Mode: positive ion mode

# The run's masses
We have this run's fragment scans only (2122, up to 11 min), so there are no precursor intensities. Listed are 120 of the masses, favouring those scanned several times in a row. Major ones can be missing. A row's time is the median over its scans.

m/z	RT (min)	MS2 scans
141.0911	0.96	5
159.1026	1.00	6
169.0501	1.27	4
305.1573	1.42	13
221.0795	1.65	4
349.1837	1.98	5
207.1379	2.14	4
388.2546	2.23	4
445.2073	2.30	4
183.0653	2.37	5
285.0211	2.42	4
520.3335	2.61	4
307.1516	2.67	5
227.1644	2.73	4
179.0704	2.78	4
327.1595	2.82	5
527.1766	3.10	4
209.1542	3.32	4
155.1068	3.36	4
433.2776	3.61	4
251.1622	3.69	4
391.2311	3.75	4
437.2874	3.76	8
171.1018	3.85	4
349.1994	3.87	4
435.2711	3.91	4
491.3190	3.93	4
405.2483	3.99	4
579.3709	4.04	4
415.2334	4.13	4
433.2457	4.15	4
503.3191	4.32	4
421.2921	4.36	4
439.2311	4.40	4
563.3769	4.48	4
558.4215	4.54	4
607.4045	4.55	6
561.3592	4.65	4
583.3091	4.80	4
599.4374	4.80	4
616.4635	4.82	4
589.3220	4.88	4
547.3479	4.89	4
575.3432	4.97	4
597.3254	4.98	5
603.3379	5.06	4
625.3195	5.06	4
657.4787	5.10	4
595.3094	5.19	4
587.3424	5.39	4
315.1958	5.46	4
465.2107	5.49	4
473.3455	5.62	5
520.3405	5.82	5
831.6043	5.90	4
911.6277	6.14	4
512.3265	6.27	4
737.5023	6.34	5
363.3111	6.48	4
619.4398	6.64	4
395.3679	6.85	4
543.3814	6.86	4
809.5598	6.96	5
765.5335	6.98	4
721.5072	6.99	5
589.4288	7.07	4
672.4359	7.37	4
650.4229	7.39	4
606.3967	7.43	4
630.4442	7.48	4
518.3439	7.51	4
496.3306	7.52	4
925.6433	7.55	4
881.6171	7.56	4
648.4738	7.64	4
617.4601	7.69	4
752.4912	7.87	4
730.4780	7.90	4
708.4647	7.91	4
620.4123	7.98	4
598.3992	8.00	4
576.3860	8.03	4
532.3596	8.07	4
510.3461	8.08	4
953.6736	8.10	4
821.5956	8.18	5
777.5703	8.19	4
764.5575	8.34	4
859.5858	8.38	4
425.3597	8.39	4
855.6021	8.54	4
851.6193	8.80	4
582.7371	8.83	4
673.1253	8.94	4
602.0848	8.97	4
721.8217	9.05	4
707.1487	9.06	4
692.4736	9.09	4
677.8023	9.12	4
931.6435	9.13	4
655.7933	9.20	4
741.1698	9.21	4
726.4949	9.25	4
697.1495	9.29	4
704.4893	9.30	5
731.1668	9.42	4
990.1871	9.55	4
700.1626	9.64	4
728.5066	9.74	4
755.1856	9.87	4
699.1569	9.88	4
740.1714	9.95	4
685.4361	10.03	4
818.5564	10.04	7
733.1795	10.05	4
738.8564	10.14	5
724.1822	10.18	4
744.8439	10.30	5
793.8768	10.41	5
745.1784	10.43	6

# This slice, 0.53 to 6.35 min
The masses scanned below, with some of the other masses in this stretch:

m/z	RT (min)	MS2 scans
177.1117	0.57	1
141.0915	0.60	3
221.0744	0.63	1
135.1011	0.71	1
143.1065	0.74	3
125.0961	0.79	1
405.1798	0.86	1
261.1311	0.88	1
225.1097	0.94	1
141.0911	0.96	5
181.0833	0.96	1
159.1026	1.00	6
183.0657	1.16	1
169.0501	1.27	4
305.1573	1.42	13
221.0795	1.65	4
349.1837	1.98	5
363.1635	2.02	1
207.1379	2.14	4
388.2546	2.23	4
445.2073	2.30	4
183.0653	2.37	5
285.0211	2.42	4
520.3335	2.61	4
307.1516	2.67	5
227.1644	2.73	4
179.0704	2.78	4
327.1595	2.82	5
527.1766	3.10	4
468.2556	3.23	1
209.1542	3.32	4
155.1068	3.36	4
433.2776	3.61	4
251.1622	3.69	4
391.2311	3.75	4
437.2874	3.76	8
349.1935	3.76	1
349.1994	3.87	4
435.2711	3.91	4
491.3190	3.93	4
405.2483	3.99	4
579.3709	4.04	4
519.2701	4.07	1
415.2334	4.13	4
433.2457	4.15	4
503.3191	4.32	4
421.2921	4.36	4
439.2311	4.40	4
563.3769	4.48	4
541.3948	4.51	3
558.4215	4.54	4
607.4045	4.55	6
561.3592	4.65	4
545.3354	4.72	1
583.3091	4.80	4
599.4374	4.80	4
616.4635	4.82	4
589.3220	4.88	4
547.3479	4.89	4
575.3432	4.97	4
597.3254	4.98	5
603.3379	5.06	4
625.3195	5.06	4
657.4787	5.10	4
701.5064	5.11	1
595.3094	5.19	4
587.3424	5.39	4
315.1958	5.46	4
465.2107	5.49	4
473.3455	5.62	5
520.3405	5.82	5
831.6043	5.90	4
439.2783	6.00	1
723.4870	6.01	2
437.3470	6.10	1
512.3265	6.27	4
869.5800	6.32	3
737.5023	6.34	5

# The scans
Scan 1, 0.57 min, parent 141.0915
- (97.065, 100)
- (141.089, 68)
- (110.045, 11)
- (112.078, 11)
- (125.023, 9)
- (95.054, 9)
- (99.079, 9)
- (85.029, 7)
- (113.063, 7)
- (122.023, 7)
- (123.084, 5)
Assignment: Candidate ion formulas, none certain: C8H13O2+ 0.64. Assuming C8H13O2+: peaks explained: 99.079 C6H11O+, 97.065 C6H9O+, 85.029 C4H5O2+.

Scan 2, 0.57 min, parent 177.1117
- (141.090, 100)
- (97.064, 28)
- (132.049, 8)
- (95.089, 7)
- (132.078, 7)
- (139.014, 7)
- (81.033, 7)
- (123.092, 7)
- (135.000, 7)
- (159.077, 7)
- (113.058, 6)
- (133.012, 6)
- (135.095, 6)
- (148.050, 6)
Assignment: Ion formula probably C8H17O4+. (p = 0.79).
Structure candidates for C8H16O4 [M+H]+, most likely first:
- 2,3,5,6-tetramethyl-1,4-dioxane-2,5-diol, CC1OC(C)(O)C(C)OC1(C)O (0.11)
- 2-(hydroxymethyl)-2,4,5-trimethyloxolane-3,4-diol, CC1OC(C)(CO)C(O)C1(C)O (0.03)
- 3-[4-(2-hydroxyethyl)-1,3-dioxolan-2-yl]propan-1-ol, OCCCC1OCC(CCO)O1 (0.03)
- something else (0.83)
Assigned peaks:
- 81.033 = C5H5O+
- 97.064 = C6H9O+
- 141.090 = C8H13O2+ (2 H2O lost)

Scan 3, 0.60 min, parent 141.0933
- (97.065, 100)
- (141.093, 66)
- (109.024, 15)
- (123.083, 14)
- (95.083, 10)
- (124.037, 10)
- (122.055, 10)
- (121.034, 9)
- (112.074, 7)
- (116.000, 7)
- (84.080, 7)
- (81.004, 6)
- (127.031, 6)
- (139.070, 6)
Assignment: Losses from the precursor: H2O to 123.083.

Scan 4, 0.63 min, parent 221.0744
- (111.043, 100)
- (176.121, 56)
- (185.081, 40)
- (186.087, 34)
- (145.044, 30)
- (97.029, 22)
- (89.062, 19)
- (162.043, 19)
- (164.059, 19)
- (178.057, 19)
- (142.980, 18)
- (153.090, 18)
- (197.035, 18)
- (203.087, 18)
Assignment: The ion at 111.043 would be the monomer if this is a proton-bound dimer.

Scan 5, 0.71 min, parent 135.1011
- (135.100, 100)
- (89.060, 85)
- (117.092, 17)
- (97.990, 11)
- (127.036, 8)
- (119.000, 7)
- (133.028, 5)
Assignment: Ion C6H15O3+, likely [M+H]+ of C6H14O3; structure open. This scan alone may not settle the call. (p = 0.91).
Structure candidates for C6H14O3 [M+H]+, most likely first:
- 2-(2-Ethoxyethoxy)ethanol, CCOCCOCCO (0.31)
- something else (0.69)
Assigned peaks:
- 89.060 = C4H9O2+ (C2H6O lost)
- 135.100 = C6H15O3+ (precursor)

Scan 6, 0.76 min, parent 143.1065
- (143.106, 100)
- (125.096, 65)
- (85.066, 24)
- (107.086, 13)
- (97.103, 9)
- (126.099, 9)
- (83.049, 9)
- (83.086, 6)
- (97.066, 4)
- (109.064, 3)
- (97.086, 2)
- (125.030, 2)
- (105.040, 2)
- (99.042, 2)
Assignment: Ion C8H15O2+, likely [M+H]+ of C8H14O2; structure open. This scan alone may not settle the call. (p = 0.74).
Assigned peaks:
- 83.049 = C5H7O+ (C3H8O lost)
- 97.066 = C6H9O+ (C2H6O lost)
- 107.086 = C8H11+ (2 H2O lost)
- 125.096 = C8H13O+ (H2O lost)
- 143.106 = C8H15O2+ (precursor)

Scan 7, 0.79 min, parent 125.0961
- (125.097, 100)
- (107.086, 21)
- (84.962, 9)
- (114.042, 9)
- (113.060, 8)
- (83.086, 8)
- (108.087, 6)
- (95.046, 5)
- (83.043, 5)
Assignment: Ion formula probably C8H13O+.

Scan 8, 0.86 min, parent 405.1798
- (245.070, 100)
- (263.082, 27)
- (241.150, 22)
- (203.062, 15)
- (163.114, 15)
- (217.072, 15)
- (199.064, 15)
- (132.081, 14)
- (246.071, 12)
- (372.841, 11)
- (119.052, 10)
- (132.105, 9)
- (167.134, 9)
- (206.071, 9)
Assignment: Ion formula probably C24H25N2O4+. This scan alone may not settle the call. (p = 0.79).
Assigned peaks:
- 132.081 = C9H10N+
- 217.072 = C12H11NO3+•
- 245.070 = C16H9N2O+
- 263.082 = C16H11N2O2+

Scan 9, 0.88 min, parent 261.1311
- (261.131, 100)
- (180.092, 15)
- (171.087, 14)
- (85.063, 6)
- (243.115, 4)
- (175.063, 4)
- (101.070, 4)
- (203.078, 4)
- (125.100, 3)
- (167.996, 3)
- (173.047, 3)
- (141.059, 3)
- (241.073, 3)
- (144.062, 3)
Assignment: Ion formula C10H22NaO6+; adduct and structure open. Another ion of the same compound would help confirm this.

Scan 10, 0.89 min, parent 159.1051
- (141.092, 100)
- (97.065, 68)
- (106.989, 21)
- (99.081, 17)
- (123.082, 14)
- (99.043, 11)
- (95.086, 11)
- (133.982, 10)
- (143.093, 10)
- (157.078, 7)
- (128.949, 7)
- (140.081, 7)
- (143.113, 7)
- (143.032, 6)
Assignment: Not annotated.

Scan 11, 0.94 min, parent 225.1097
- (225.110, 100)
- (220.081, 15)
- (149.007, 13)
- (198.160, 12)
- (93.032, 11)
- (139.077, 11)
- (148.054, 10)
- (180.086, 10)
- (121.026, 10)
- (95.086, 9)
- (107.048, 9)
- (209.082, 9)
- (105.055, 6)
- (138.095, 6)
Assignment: Ion formula probably C10H18NaO4+. This scan alone may not settle the call.

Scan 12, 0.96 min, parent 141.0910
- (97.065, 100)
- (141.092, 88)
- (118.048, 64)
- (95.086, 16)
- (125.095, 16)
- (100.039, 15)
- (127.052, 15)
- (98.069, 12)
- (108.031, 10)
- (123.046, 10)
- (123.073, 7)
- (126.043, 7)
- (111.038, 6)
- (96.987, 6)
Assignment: Ion formula C8H13O2+; adduct and structure open.

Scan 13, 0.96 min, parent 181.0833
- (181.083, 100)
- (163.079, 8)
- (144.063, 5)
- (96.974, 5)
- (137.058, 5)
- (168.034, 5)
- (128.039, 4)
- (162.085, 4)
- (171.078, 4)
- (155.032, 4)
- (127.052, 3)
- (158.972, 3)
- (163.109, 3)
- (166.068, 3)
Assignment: Ion formula probably C8H14NaO3+. This scan alone may not settle the call.

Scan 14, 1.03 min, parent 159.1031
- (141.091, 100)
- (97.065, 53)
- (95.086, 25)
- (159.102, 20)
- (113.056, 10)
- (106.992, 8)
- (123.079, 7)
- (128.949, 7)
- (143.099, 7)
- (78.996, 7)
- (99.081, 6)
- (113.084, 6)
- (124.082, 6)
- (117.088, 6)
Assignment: Fragments with one fitting formula: 141.091 C8H13O2+, 99.081 C6H11O+, 97.065 C6H9O+, 95.086 C7H11+.

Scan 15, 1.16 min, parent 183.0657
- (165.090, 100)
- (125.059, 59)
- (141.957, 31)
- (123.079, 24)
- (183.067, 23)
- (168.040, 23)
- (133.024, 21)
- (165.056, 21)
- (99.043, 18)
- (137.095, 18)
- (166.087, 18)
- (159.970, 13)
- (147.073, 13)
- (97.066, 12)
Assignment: Ion formula probably C9H11O4+. This scan alone may not settle the call.

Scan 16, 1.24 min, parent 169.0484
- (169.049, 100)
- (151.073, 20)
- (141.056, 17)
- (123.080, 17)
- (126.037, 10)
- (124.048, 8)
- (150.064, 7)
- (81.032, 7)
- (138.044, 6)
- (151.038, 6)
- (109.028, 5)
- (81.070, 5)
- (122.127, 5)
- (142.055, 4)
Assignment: Losses from the precursor: H2O to 151.038, C2H4O2 to 109.028. Fragments with one fitting formula: 81.070 C6H9+.

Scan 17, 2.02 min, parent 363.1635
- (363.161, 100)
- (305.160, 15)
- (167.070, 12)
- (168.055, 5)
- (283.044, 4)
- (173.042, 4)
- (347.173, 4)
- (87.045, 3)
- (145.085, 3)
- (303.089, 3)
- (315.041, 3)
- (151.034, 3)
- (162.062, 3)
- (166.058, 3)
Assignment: Fragments with one fitting formula: 168.055 C10H6N3+.

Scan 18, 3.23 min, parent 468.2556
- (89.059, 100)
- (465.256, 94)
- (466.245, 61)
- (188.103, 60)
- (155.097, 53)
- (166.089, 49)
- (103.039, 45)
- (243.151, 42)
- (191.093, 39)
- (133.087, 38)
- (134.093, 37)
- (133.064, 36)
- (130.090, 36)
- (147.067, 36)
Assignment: Fragments with one fitting formula: 103.039 C4H7O3+, 89.059 C4H9O2+. Often a marker: 89.059 (polyethylene glycol unit); isomers are possible.

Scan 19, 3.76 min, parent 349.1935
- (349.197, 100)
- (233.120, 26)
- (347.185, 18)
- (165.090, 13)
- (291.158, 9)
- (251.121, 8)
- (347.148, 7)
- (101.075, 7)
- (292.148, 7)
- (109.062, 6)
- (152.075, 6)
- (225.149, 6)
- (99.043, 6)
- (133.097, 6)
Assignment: Fragments with one fitting formula: 133.097 C5H13N2O2+.

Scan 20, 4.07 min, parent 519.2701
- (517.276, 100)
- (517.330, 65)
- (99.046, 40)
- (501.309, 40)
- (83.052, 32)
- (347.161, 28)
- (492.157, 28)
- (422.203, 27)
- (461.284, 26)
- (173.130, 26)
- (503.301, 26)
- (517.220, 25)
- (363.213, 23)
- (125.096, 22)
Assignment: Fragments with one fitting formula: 125.096 C8H13O+.

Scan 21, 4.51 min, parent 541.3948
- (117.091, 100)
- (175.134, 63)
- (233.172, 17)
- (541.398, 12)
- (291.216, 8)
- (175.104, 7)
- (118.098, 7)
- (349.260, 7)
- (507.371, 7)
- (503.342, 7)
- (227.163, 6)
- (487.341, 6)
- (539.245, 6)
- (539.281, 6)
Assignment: [M+H]+ of C27H56O10, probably PPG (9), CC(O)COC(C)COC(C)COC(C)COC(C)COC(C)COC(C)COC(C)COC(C)CO. (p = 0.83). Class: Organooxygen compounds.
Structure candidates for C27H56O10 [M+H]+, most likely first:
- PPG (9), CC(O)COC(C)COC(C)COC(C)COC(C)COC(C)COC(C)COC(C)COC(C)CO (0.83)
- something else (0.17)
Assigned peaks:
- 117.091 = C6H13O2+
- 291.216 = C15H31O5+
- 541.398 = C27H57O10+ (precursor)

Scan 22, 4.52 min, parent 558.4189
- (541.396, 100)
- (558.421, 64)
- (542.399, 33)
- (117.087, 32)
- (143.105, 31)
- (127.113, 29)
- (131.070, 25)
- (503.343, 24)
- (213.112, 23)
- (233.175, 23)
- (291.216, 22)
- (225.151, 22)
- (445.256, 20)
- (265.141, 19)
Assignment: Appears at about the same time as scan 21, and the two masses fit one molecule, C27H56O10, as [M+H]+ there and [M+NH4]+ here. That would make the ion C27H60NO10+.

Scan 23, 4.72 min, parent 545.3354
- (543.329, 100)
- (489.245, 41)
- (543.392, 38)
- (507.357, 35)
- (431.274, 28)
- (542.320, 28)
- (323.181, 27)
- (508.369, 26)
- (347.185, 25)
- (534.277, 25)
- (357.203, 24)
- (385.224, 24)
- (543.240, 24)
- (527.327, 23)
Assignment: Not annotated.

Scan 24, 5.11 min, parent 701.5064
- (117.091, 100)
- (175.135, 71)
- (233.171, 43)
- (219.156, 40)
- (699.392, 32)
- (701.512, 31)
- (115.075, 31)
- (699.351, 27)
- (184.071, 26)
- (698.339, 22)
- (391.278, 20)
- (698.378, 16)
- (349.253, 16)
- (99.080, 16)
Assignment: Fragments with one fitting formula: 117.091 C6H13O2+, 115.075 C6H11O2+.

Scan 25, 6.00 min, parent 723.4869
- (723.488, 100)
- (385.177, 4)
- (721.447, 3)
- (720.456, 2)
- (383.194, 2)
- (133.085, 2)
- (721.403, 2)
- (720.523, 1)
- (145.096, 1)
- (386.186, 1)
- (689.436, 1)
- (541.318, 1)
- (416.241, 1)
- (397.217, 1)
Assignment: Ion formula C35H72NaO13+; adduct and structure open. Another ion of the same compound would help confirm this.

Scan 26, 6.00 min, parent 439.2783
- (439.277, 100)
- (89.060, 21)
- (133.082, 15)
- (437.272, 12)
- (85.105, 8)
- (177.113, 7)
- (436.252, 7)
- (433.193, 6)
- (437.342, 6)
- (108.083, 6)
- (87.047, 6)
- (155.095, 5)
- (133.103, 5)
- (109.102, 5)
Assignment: Fragments with one fitting formula: 109.102 C8H13+, 89.060 C4H9O2+. Often a marker: 89.060 (polyethylene glycol unit); isomers are possible.

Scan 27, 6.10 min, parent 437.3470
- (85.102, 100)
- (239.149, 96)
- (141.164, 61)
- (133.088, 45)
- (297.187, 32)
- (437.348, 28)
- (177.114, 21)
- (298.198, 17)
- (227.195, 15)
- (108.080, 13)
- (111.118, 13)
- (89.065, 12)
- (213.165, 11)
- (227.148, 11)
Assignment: Ion C23H49O7+, likely [M+H]+ of C23H48O7; structure open. (p = 0.91). Class: Organooxygen compounds. This scan alone may not settle the call.
Structure candidates for C23H48O7 [M+H]+, most likely first:
- CCCCCCCCCCOCC(C)OCCOCCOCCOCCOCCO (in silico) (0.15)
- something else (0.85)
Assigned peaks:
- 85.102 = C6H13+
- 141.164 = C10H21+
- 239.149 = C10H23O6+
- 437.348 = C23H49O7+ (precursor)

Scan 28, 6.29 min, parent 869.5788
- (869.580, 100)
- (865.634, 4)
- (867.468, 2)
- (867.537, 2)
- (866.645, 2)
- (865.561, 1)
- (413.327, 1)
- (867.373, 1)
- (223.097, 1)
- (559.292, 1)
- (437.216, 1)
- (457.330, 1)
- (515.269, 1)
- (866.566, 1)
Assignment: Ion formula probably C42H86NaO16+. Another ion of the same compound would help confirm this.

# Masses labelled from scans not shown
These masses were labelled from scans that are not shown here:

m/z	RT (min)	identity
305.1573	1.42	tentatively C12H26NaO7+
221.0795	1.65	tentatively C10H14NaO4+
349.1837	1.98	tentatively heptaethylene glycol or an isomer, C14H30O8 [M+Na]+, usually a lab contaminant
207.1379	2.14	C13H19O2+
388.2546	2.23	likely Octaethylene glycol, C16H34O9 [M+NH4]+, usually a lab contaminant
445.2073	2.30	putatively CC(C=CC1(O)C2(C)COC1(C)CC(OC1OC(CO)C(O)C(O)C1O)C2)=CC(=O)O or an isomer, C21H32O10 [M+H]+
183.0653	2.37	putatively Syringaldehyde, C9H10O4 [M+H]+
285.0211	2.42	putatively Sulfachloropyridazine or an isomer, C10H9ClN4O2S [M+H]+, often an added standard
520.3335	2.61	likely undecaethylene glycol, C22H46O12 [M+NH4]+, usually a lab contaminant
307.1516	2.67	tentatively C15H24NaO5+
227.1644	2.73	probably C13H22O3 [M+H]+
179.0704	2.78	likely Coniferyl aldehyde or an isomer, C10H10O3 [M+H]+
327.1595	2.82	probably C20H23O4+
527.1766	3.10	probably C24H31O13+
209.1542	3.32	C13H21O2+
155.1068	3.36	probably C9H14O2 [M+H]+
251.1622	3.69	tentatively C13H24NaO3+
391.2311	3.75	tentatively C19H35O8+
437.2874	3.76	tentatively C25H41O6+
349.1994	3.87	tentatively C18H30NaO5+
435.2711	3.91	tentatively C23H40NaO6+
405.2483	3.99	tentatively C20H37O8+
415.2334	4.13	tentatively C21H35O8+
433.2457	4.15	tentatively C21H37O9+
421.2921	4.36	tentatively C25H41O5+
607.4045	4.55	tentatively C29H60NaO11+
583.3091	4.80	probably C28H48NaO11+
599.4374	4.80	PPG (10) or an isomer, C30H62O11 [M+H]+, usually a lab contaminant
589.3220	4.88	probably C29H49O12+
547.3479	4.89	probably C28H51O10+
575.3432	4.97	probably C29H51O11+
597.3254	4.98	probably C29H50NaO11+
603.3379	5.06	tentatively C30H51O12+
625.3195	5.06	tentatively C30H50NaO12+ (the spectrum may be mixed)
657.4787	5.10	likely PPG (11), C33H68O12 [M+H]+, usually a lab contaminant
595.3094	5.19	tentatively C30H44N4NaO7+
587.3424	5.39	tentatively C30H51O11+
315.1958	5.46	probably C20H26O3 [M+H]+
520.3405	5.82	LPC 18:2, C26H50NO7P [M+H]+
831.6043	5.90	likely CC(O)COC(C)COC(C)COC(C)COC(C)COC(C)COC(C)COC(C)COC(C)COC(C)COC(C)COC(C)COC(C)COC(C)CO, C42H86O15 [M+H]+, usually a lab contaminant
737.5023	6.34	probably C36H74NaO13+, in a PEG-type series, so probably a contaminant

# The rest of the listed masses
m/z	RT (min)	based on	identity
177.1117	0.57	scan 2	tentatively C8H17O4+
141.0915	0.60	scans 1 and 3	not assigned
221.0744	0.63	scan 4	not assigned
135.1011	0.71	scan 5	probably C6H14O3 [M+H]+
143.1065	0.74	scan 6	probably C8H14O2 [M+H]+
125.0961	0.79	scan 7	tentatively C8H13O+
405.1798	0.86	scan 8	tentatively C24H25N2O4+
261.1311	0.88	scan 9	probably C10H22NaO6+
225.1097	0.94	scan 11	tentatively C10H18NaO4+
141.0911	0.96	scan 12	probably C8H13O2+
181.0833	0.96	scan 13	tentatively C8H14NaO3+
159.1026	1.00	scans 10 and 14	not assigned
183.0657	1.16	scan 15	tentatively C9H11O4+
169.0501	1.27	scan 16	not assigned
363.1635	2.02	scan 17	not assigned
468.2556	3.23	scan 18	not assigned
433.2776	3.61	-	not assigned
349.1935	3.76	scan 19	not assigned
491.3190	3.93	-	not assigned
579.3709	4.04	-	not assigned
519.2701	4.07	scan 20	not assigned
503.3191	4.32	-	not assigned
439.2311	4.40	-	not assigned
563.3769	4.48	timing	probably [M+Na]+ of the molecule that gives 541.3948 (likely PPG (9)), usually a lab contaminant
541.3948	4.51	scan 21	likely PPG (9), C27H56O10 [M+H]+, usually a lab contaminant
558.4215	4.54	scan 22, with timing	probably [M+NH4]+ of the molecule that gives 541.3948 (likely PPG (9)), usually a lab contaminant
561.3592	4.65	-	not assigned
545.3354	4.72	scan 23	not assigned
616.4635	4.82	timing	probably [M+NH4]+ of the molecule that gives 599.4374 (PPG (10) or an isomer), usually a lab contaminant
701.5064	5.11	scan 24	not assigned
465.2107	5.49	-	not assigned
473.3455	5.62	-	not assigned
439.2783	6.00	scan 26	not assigned
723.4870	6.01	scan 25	probably C35H72NaO13+
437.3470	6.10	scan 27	probably C23H48O7 [M+H]+
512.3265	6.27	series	likely an ethoxylated polymer, one of a series 44.026 Da apart in neutral mass
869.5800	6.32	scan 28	tentatively C42H86NaO16+, in a PEG-type series, so probably a contaminant

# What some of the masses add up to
- At 4.51 min, 3 masses probably come from one molecule, likely PPG (9) (C27H56O10), usually a lab contaminant: 541.3948 [M+H]+, 563.3769 [M+Na]+ and 558.4215 [M+NH4]+.
- At 4.80 min, 2 masses probably come from one molecule, PPG (10) or an isomer (C30H62O11), usually a lab contaminant: 599.4374 [M+H]+ and 616.4635 [M+NH4]+.